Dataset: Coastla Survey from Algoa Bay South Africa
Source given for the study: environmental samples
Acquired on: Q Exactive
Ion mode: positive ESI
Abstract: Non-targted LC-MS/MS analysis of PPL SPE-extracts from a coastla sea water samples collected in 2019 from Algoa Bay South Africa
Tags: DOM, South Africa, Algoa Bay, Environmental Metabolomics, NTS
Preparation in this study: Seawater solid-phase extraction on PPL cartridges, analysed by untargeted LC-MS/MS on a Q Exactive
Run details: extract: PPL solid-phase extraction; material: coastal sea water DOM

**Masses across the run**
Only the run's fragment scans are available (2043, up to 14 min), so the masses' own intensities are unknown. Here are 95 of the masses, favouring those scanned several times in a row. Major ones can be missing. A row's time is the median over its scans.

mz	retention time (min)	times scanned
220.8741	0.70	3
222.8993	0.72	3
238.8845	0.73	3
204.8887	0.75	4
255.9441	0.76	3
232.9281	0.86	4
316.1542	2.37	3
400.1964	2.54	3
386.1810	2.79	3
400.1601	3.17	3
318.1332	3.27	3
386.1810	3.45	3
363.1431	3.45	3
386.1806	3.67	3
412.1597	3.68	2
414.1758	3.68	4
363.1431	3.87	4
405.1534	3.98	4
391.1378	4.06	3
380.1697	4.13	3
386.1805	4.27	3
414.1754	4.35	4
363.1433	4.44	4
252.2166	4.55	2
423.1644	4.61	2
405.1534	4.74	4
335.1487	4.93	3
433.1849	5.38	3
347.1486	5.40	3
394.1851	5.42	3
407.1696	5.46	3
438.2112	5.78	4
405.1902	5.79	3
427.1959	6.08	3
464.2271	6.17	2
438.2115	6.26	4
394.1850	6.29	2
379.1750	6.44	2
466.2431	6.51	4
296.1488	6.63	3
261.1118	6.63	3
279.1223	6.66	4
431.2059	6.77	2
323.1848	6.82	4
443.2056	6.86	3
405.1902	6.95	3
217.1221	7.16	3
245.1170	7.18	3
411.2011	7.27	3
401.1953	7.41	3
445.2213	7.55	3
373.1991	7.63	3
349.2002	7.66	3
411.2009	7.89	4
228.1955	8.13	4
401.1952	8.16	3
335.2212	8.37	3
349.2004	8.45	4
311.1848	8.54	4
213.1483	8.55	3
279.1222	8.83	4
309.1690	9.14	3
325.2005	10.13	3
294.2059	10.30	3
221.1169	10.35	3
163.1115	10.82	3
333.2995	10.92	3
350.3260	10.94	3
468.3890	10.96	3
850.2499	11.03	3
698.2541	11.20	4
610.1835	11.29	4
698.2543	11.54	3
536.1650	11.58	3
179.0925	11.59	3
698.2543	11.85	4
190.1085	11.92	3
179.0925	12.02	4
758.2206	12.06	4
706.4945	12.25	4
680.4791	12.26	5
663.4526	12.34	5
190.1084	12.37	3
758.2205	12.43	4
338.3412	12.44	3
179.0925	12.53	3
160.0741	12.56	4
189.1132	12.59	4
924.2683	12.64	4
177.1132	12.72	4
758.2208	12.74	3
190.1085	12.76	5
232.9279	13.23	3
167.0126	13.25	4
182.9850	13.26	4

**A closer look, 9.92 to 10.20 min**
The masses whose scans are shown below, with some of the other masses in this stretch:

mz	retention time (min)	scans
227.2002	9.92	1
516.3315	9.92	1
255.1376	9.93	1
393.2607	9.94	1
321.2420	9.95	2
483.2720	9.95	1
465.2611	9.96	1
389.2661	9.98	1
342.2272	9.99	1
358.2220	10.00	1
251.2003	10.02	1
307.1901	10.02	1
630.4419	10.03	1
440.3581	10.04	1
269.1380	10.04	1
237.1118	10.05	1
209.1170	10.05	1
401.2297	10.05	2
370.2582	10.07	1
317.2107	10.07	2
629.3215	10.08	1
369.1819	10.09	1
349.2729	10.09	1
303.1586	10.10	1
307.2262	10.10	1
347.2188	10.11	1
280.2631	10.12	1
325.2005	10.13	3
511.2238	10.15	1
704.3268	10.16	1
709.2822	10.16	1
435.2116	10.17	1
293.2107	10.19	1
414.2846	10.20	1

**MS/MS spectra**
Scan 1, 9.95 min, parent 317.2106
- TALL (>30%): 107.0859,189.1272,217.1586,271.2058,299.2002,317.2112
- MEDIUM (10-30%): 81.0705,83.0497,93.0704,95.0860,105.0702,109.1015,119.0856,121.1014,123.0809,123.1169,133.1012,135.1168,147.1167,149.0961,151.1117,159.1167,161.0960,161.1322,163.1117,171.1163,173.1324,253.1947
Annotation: The ion is C20H29O3+.
Peak assignments: m/z 317.2112 C20H29O3+ (precursor); m/z 271.2058 C19H27O+ loss of CH2O2; m/z 217.1586 C15H21O+; m/z 189.1272 C13H17O+; m/z 173.1324 C13H17+; m/z 171.1163 C13H15+; m/z 163.1117 C11H15O+; m/z 161.1322 C12H17+; m/z 161.0960 C11H13O+; m/z 159.1167 C12H15+; m/z 151.1117 C10H15O+; m/z 149.0961 C10H13O+; m/z 147.1167 C11H15+; m/z 135.1168 C10H15+; m/z 123.1169 C9H15+; m/z 123.0809 C8H11O+; m/z 121.1014 C9H13+; m/z 119.0856 C9H11+; m/z 109.1015 C8H13+; m/z 107.0859 C8H11+; m/z 105.0702 C8H9+; m/z 95.0860 C7H11+; m/z 93.0704 C7H9+; m/z 83.0497 C5H7O+; m/z 81.0705 C6H9+

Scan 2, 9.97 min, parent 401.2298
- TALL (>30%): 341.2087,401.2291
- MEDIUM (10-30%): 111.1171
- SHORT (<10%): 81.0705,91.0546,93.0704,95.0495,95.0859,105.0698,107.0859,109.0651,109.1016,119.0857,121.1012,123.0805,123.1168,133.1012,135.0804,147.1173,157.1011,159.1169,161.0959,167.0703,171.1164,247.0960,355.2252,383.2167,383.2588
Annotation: Ion C22H34NaO5+, likely [M+Na]+ of C22H34O5; structure open.
Peak assignments: m/z 401.2291 C22H34NaO5+ (precursor); m/z 355.2252 C21H32NaO3+ loss of CH2O2; m/z 341.2087 C20H30NaO3+ loss of C2H4O2; m/z 171.1164 C13H15+; m/z 167.0703 C9H11O3+; m/z 161.0959 C11H13O+; m/z 159.1169 C12H15+; m/z 157.1011 C12H13+; m/z 147.1173 C11H15+; m/z 123.1168 C9H15+; m/z 123.0805 C8H11O+; m/z 121.1012 C9H13+; m/z 119.0857 C9H11+; m/z 111.1171 C8H15+; m/z 109.1016 C8H13+; m/z 109.0651 C7H9O+; m/z 107.0859 C8H11+; m/z 105.0698 C8H9+; m/z 95.0859 C7H11+; m/z 95.0495 C6H7O+; m/z 93.0704 C7H9+; m/z 91.0546 C7H7+; m/z 81.0705 C6H9+

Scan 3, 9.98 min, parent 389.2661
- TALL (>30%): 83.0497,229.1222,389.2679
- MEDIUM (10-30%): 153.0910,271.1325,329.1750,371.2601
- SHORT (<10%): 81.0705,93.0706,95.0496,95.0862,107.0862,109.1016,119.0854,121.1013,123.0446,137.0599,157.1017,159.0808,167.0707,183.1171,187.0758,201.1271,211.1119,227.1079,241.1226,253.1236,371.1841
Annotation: Small ions: 167.0707 C9H11O3+, 157.1017 C12H13+, 123.0446 C7H7O2+, 121.1013 C9H13+, 109.1016 C8H13+, 107.0862 C8H11+, 95.0862 C7H11+, 95.0496 C6H7O+, 93.0706 C7H9+, 83.0497 C5H7O+, 81.0705 C6H9+.

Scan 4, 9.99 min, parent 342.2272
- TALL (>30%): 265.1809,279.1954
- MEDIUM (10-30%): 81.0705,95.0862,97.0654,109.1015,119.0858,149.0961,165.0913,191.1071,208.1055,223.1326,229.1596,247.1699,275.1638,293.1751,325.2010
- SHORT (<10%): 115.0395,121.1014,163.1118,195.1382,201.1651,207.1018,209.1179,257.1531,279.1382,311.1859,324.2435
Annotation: Ion C18H32NO5+, likely [M+NH4]+ of C18H28O5; structure open.
Peak assignments: m/z 325.2010 C18H29O5+ loss of NH3; m/z 311.1859 C17H27O5+ loss of CH5N; m/z 293.1751 C17H25O4+; m/z 279.1954 C17H27O3+ loss of CH5NO2; m/z 275.1638 C17H23O3+; m/z 265.1809 C16H25O3+ loss of C2H7NO2; m/z 247.1699 C16H23O2+; m/z 229.1596 C16H21O+; m/z 223.1326 C13H19O3+; m/z 209.1179 C12H17O3+; m/z 201.1651 C15H21+; m/z 195.1382 C12H19O2+; m/z 165.0913 C10H13O2+; m/z 163.1118 C11H15O+; m/z 149.0961 C10H13O+; m/z 121.1014 C9H13+; m/z 119.0858 C9H11+; m/z 115.0395 C5H7O3+; m/z 109.1015 C8H13+; m/z 97.0654 C6H9O+; m/z 95.0862 C7H11+; m/z 81.0705 C6H9+

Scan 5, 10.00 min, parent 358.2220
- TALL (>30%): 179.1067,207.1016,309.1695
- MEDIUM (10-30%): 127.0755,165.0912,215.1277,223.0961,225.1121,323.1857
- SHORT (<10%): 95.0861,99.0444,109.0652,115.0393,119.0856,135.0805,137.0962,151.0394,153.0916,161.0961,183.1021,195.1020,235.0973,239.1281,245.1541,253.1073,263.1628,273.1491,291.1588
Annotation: Ion C18H32NO6+, likely [M+NH4]+ of C18H28O6; structure open.
Peak assignments: m/z 323.1857 C18H27O5+ loss of H2O + NH3; m/z 309.1695 C17H25O5+; m/z 273.1491 C17H21O3+; m/z 245.1541 C16H21O2+; m/z 239.1281 C13H19O4+; m/z 225.1121 C12H17O4+; m/z 215.1277 C11H19O4+; m/z 195.1020 C11H15O3+; m/z 183.1021 C10H15O3+; m/z 179.1067 C11H15O2+; m/z 165.0912 C10H13O2+; m/z 153.0916 C9H13O2+; m/z 151.0394 C8H7O3+; m/z 137.0962 C9H13O+; m/z 127.0755 C7H11O2+; m/z 119.0856 C9H11+; m/z 115.0393 C5H7O3+; m/z 99.0444 C5H7O2+; m/z 95.0861 C7H11+

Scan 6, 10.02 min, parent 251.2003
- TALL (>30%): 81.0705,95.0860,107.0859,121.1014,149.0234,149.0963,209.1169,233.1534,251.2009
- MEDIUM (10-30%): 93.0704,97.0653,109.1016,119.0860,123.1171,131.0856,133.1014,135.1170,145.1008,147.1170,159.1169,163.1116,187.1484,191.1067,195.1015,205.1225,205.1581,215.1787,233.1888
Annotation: The ion is C16H27O2+.
Chance of each structure for C16H26O2 [M+H]+: Sclareolide, CC1(C)CCCC2(C)C1CCC1(C)OC(=O)CC12, p=0.23; CC1(C)CCCC2(C)CC(=O)CCC(=O)CCC12, p=0.07; CC1(C)CCCC2(C)C1CCC1(C)OCC(=O)C12, p=0.03; other, p=0.67
Peak assignments: m/z 251.2009 C16H27O2+ (precursor); m/z 187.1484 C14H19+; m/z 163.1116 C11H15O+ loss of C5H12O; m/z 149.0963 C10H13O+; m/z 147.1170 C11H15+; m/z 135.1170 C10H15+; m/z 131.0856 C10H11+; m/z 123.1171 C9H15+; m/z 121.1014 C9H13+; m/z 119.0860 C9H11+; m/z 109.1016 C8H13+; m/z 107.0859 C8H11+; m/z 97.0653 C6H9O+; m/z 95.0860 C7H11+; m/z 93.0704 C7H9+; m/z 81.0705 C6H9+

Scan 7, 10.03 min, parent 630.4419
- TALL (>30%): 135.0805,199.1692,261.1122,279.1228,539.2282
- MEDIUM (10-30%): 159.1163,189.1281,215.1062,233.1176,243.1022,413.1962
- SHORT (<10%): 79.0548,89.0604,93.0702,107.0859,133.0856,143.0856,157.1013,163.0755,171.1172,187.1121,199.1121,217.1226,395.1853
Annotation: Tentatively CCCCCCCCCC(=O)OCCOCCOCCOCCOCCOCCOCCOCCOCCOCCO or a related isomer (C30H60O12, [M+NH4]+).
Chance of each structure for C30H60O12 [M+NH4]+: CCCCCCCCCC(=O)OCCOCCOCCOCCOCCOCCOCCOCCOCCOCCO, p=0.36; other, p=0.64
Peak assignments: m/z 279.1228 C15H19O5+; m/z 261.1122 C15H17O4+; m/z 243.1022 C15H15O3+; m/z 233.1176 C14H17O3+; m/z 217.1226 C14H17O2+; m/z 215.1062 C14H15O2+; m/z 199.1692 C12H23O2+; m/z 199.1121 C14H15O+; m/z 189.1281 C13H17O+; m/z 187.1121 C13H15O+; m/z 171.1172 C13H15+; m/z 163.0755 C10H11O2+; m/z 159.1163 C12H15+; m/z 107.0859 C8H11+; m/z 89.0604 C4H9O2+

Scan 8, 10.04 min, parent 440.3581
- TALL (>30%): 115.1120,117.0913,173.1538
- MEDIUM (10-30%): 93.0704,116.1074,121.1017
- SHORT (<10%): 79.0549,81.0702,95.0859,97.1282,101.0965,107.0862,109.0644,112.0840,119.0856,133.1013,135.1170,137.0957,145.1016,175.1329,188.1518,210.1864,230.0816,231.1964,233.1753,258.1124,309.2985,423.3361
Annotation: Ion C22H50NO7+, likely [M+NH4]+ of C22H46O7; structure open. Likely class: Organooxygen compounds.
Chance of each structure for C22H46O7 [M+NH4]+: CCCCOCC(C)OCC(C)OCC(C)OCC(C)OCC(C)OCC(C)O, p=0.24; CCCCOC(C)COC(C)COC(C)COC(C)COC(C)COC(C)CO, p=0.07; other, p=0.69
Peak assignments: m/z 233.1753 C12H25O4+; m/z 231.1964 C13H27O3+; m/z 210.1864 C13H24NO+; m/z 175.1329 C9H19O3+; m/z 173.1538 C10H21O2+; m/z 137.0957 C9H13O+; m/z 135.1170 C10H15+; m/z 121.1017 C9H13+; m/z 119.0856 C9H11+; m/z 117.0913 C6H13O2+; m/z 115.1120 C7H15O+; m/z 109.0644 C7H9O+; m/z 107.0862 C8H11+; m/z 101.0965 C6H13O+; m/z 95.0859 C7H11+; m/z 93.0704 C7H9+; m/z 81.0702 C6H9+; m/z 79.0549 C6H7+

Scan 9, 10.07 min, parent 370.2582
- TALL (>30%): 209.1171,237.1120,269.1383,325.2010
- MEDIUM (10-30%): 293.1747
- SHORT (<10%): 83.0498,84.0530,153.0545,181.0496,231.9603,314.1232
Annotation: Ion formula probably C20H36NO5+.
Peak assignments: m/z 325.2010 C18H29O5+ loss of C2H7N; m/z 293.1747 C17H25O4+; m/z 269.1383 C14H21O5+; m/z 209.1171 C12H17O3+; m/z 83.0498 C5H7O+

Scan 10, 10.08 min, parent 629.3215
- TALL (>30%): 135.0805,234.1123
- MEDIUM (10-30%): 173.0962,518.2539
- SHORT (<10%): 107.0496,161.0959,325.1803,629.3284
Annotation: Ion C37H45N2O7+, likely [M+NH4]+ of C37H41NO7; structure open.
Chance of each structure for C37H41NO7 [M+NH4]+: CC(C)(c1ccc(O)cc1)c1ccc(OCC(O)COc2ccc(C(C)(C)c3ccc(OCC4CNC(=O)O4)cc3)cc2)cc1 (in silico), p=0.19; other, p=0.81
Peak assignments: m/z 629.3284 C37H45N2O7+ (precursor); m/z 518.2539 C31H36NO6+; m/z 234.1123 C13H16NO3+; m/z 173.0962 C12H13O+; m/z 107.0496 C7H7O+

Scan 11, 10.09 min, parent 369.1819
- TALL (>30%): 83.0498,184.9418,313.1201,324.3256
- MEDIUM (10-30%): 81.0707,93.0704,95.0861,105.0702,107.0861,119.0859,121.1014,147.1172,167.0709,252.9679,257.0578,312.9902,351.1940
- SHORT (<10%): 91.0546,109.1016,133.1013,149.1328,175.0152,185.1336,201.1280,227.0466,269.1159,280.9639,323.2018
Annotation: Ion formula probably C21H30KO3+.
Chance of each structure for C21H30O3 [M+K]+: hydroxyprogesterone, CC(=O)C1(O)CCC2C3CCC4=CC(=O)CCC4(C)C3CCC21C, p=0.11; 21-hydroxyprogesterone64-85-7, CC12CCC(=O)C=C1CCC1C2CCC2(C)C(C(=O)CO)CCC12, p=0.07; other, p=0.82
Peak assignments: m/z 313.1201 C17H22KO3+ loss of C4H8; m/z 257.0578 C13H14KO3+; m/z 227.0466 C12H12KO2+; m/z 201.1280 C14H17O+; m/z 185.1336 C14H17+; m/z 175.0152 C8H8KO2+; m/z 167.0709 C9H11O3+; m/z 149.1328 C11H17+; m/z 147.1172 C11H15+; m/z 121.1014 C9H13+; m/z 119.0859 C9H11+; m/z 109.1016 C8H13+; m/z 107.0861 C8H11+; m/z 105.0702 C8H9+; m/z 95.0861 C7H11+; m/z 93.0704 C7H9+; m/z 91.0546 C7H7+; m/z 83.0498 C5H7O+; m/z 81.0707 C6H9+

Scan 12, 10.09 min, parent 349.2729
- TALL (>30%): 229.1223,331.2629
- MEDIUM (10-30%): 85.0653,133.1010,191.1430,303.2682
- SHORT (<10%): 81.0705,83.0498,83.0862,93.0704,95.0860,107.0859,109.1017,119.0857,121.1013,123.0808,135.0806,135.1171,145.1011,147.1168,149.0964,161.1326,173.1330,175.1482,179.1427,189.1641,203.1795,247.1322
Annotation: The ion is C22H37O3+.
Chance of each structure for C22H36O3 [M+H]+: CC=Cc1oc(CCCCCCCCCCCCC(=O)O)c(C)c1C (in silico), p=0.06; CCCC=Cc1oc(CCCCCCCCCCC(=O)O)c(C)c1C, p=0.06; other, p=0.88
Peak assignments: m/z 331.2629 C22H35O2+ loss of H2O; m/z 303.2682 C21H35O+ loss of CH2O2; m/z 203.1795 C15H23+; m/z 191.1430 C13H19O+; m/z 179.1427 C12H19O+; m/z 175.1482 C13H19+; m/z 161.1326 C12H17+; m/z 147.1168 C11H15+; m/z 135.1171 C10H15+; m/z 121.1013 C9H13+; m/z 119.0857 C9H11+; m/z 109.1017 C8H13+; m/z 107.0859 C8H11+; m/z 95.0860 C7H11+; m/z 93.0704 C7H9+; m/z 85.0653 C5H9O+; m/z 83.0498 C5H7O+; m/z 81.0705 C6H9+

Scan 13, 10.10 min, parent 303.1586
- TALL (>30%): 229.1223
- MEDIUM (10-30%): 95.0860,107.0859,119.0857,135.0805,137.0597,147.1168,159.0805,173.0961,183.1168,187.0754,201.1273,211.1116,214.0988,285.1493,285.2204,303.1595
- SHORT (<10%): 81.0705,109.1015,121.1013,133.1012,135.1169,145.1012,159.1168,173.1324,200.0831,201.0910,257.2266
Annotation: The ion is C18H23O4+. Likely class: Prenol lipids.
Peak assignments: m/z 303.1595 C18H23O4+ (precursor); m/z 285.1493 C18H21O3+ loss of H2O; m/z 229.1223 C15H17O2+ loss of C3H6O2; m/z 214.0988 C14H14O2+•; m/z 211.1116 C15H15O+ loss of C3H8O3; m/z 201.1273 C14H17O+; m/z 201.0910 C13H13O2+; m/z 187.0754 C12H11O2+; m/z 183.1168 C14H15+; m/z 173.1324 C13H17+; m/z 173.0961 C12H13O+; m/z 159.1168 C12H15+; m/z 159.0805 C11H11O+; m/z 147.1168 C11H15+; m/z 137.0597 C8H9O2+; m/z 135.1169 C10H15+; m/z 121.1013 C9H13+; m/z 119.0857 C9H11+; m/z 109.1015 C8H13+; m/z 107.0859 C8H11+; m/z 95.0860 C7H11+; m/z 81.0705 C6H9+

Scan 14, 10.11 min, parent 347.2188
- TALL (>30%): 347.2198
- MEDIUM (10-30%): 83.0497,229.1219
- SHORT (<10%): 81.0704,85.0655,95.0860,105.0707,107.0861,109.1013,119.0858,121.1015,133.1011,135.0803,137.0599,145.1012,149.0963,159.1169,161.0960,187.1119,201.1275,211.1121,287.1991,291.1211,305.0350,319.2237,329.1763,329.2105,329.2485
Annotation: Ion C19H32NaO4+, likely [M+Na]+ of C19H32O4; structure open. A better scan would help confirm this.
Peak assignments: m/z 347.2198 C19H32NaO4+ (precursor); m/z 329.2105 C19H30NaO3+ loss of H2O; m/z 287.1991 C17H28NaO2+ loss of C2H4O2; m/z 187.1119 C13H15O+; m/z 161.0960 C11H13O+; m/z 159.1169 C12H15+; m/z 149.0963 C10H13O+; m/z 137.0599 C8H9O2+; m/z 121.1015 C9H13+; m/z 119.0858 C9H11+; m/z 109.1013 C8H13+; m/z 107.0861 C8H11+; m/z 105.0707 C8H9+; m/z 95.0860 C7H11+; m/z 85.0655 C5H9O+; m/z 83.0497 C5H7O+; m/z 81.0704 C6H9+

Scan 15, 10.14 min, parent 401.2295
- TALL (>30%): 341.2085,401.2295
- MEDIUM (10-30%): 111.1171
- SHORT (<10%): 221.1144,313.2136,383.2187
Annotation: Ion C22H34NaO5+, likely [M+Na]+ of C22H34O5; structure open.
Peak assignments: m/z 401.2295 C22H34NaO5+ (precursor); m/z 341.2085 C20H30NaO3+ loss of C2H4O2; m/z 313.2136 C19H30NaO2+ loss of C3H4O3; m/z 111.1171 C8H15+

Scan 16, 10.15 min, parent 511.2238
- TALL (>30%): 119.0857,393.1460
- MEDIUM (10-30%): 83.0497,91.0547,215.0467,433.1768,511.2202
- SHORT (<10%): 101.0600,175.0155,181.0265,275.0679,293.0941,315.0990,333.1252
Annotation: Ion formula probably C29H36O6P+.
Chance of each structure for C29H35O6P [M+H]+: CC(C)(c1ccccc1)c1ccc(OP2(=O)OCC(CO)(CO)CO2)c(C(C)(C)c2ccccc2)c1 (in silico), p=0.10; other, p=0.90
Peak assignments: m/z 511.2202 C29H36O6P+ (precursor); m/z 393.1460 C20H26O6P+; m/z 333.1252 C18H22O4P+; m/z 315.0990 C14H20O6P+; m/z 275.0679 C11H16O6P+; m/z 215.0467 C9H12O4P+; m/z 175.0155 C6H8O4P+; m/z 119.0857 C9H11+; m/z 101.0600 C5H9O2+; m/z 91.0547 C7H7+; m/z 83.0497 C5H7O+

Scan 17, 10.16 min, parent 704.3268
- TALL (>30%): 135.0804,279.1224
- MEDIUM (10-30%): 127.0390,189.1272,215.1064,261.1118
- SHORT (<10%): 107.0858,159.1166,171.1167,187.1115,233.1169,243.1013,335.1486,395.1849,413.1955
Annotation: Ion C36H50NO13+, likely [M+NH4]+ of C36H46O13; structure open.
Peak assignments: m/z 413.1955 C24H29O6+; m/z 335.1486 C18H23O6+; m/z 279.1224 C15H19O5+; m/z 261.1118 C15H17O4+; m/z 243.1013 C15H15O3+; m/z 233.1169 C14H17O3+; m/z 215.1064 C14H15O2+; m/z 189.1272 C13H17O+; m/z 171.1167 C13H15+; m/z 127.0390 C6H7O3+

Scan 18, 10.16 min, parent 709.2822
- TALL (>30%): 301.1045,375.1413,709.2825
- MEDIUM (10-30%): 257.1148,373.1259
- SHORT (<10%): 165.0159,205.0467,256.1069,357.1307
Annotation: Comes out with scan 17, and the two masses fit one molecule, C36H46O13, as [M+NH4]+ there and [M+Na]+ here. So this ion is probably C36H46NaO13+.
Peak assignments: m/z 709.2825 C36H46NaO13+ (precursor); m/z 375.1413 C18H24NaO7+; m/z 373.1259 C18H22NaO7+; m/z 301.1045 C15H18NaO5+; m/z 257.1148 C14H18NaO3+; m/z 205.0467 C9H10NaO4+; m/z 165.0159 C6H6NaO4+

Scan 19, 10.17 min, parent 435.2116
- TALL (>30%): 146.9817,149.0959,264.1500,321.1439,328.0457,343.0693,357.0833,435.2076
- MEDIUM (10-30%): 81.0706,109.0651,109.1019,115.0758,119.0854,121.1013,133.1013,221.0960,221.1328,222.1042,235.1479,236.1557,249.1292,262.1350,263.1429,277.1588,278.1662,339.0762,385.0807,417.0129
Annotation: Ion C18H37NaO8P+, likely [M+Na]+ of C18H37O8P; structure open. A better scan would help confirm this.
Chance of each structure for C18H37O8P [M+Na]+: bis(2-butoxyethyl) 2-(4-oxobutoxy)ethyl phosphate, CCCCOCCOP(=O)(OCCOCCCC)OCCOCCCC=O, p=0.10; CCCCOCCOP(=O)(OCCOCCCC)OCCOC(=O)CCC (in silico), p=0.07; other, p=0.83
Peak assignments: m/z 321.1439 C12H27NaO6P+; m/z 236.1557 C18H20+•; m/z 235.1479 C18H19+; m/z 221.1328 C17H17+; m/z 149.0959 C10H13O+; m/z 146.9817 C2H5NaO4P+; m/z 121.1013 C9H13+; m/z 119.0854 C9H11+; m/z 115.0758 C6H11O2+; m/z 109.1019 C8H13+; m/z 109.0651 C7H9O+; m/z 81.0706 C6H9+

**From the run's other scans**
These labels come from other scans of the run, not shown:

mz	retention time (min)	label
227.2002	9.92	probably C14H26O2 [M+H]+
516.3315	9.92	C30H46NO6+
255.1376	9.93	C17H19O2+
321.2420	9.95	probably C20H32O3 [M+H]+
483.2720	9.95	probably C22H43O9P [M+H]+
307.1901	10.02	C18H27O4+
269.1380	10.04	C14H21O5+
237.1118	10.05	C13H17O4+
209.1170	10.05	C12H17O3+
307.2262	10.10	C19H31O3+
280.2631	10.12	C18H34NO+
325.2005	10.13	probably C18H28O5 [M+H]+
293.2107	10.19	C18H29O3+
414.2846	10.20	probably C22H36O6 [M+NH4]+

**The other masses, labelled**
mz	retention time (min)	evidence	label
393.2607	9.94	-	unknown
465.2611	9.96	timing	probably [M+H-H2O]+ of the molecule that gives 483.2720 (C22H43O9P)
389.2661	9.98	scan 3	unknown
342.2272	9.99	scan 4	probably C18H28O5 [M+NH4]+
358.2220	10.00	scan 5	probably C18H28O6 [M+NH4]+
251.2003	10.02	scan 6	C16H27O2+
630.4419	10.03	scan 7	tentatively CCCCCCCCCC(=O)OCCOCCOCCOCCOCCOCCOCCOCCOCCOCCO or an isomer, C30H60O12 [M+NH4]+, usually a lab contaminant
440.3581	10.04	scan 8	probably C22H46O7 [M+NH4]+
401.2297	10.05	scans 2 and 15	probably C22H34O5 [M+Na]+
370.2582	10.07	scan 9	tentatively C20H36NO5+
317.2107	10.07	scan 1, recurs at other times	C20H29O3+ (perhaps background, or a peak's tail)
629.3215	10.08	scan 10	probably C37H41NO7 [M+NH4]+
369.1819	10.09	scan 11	tentatively C21H30KO3+
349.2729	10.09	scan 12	C22H37O3+
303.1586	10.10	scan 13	C18H23O4+
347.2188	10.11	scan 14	probably C19H32O4 [M+Na]+
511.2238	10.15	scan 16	tentatively C29H36O6P+
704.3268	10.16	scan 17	probably C36H46O13 [M+NH4]+
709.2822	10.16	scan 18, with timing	probably [M+Na]+ of the molecule that gives 704.3268 (C36H46O13)
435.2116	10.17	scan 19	probably C18H37O8P [M+Na]+

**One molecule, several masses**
- At 9.95 min, 2 masses probably come from one molecule, C22H43O9P: 483.2720 [M+H]+ and 465.2611 [M+H-H2O]+.
- At 10.16 min, 2 masses probably come from one molecule, C36H46O13: 704.3268 [M+NH4]+ and 709.2822 [M+Na]+.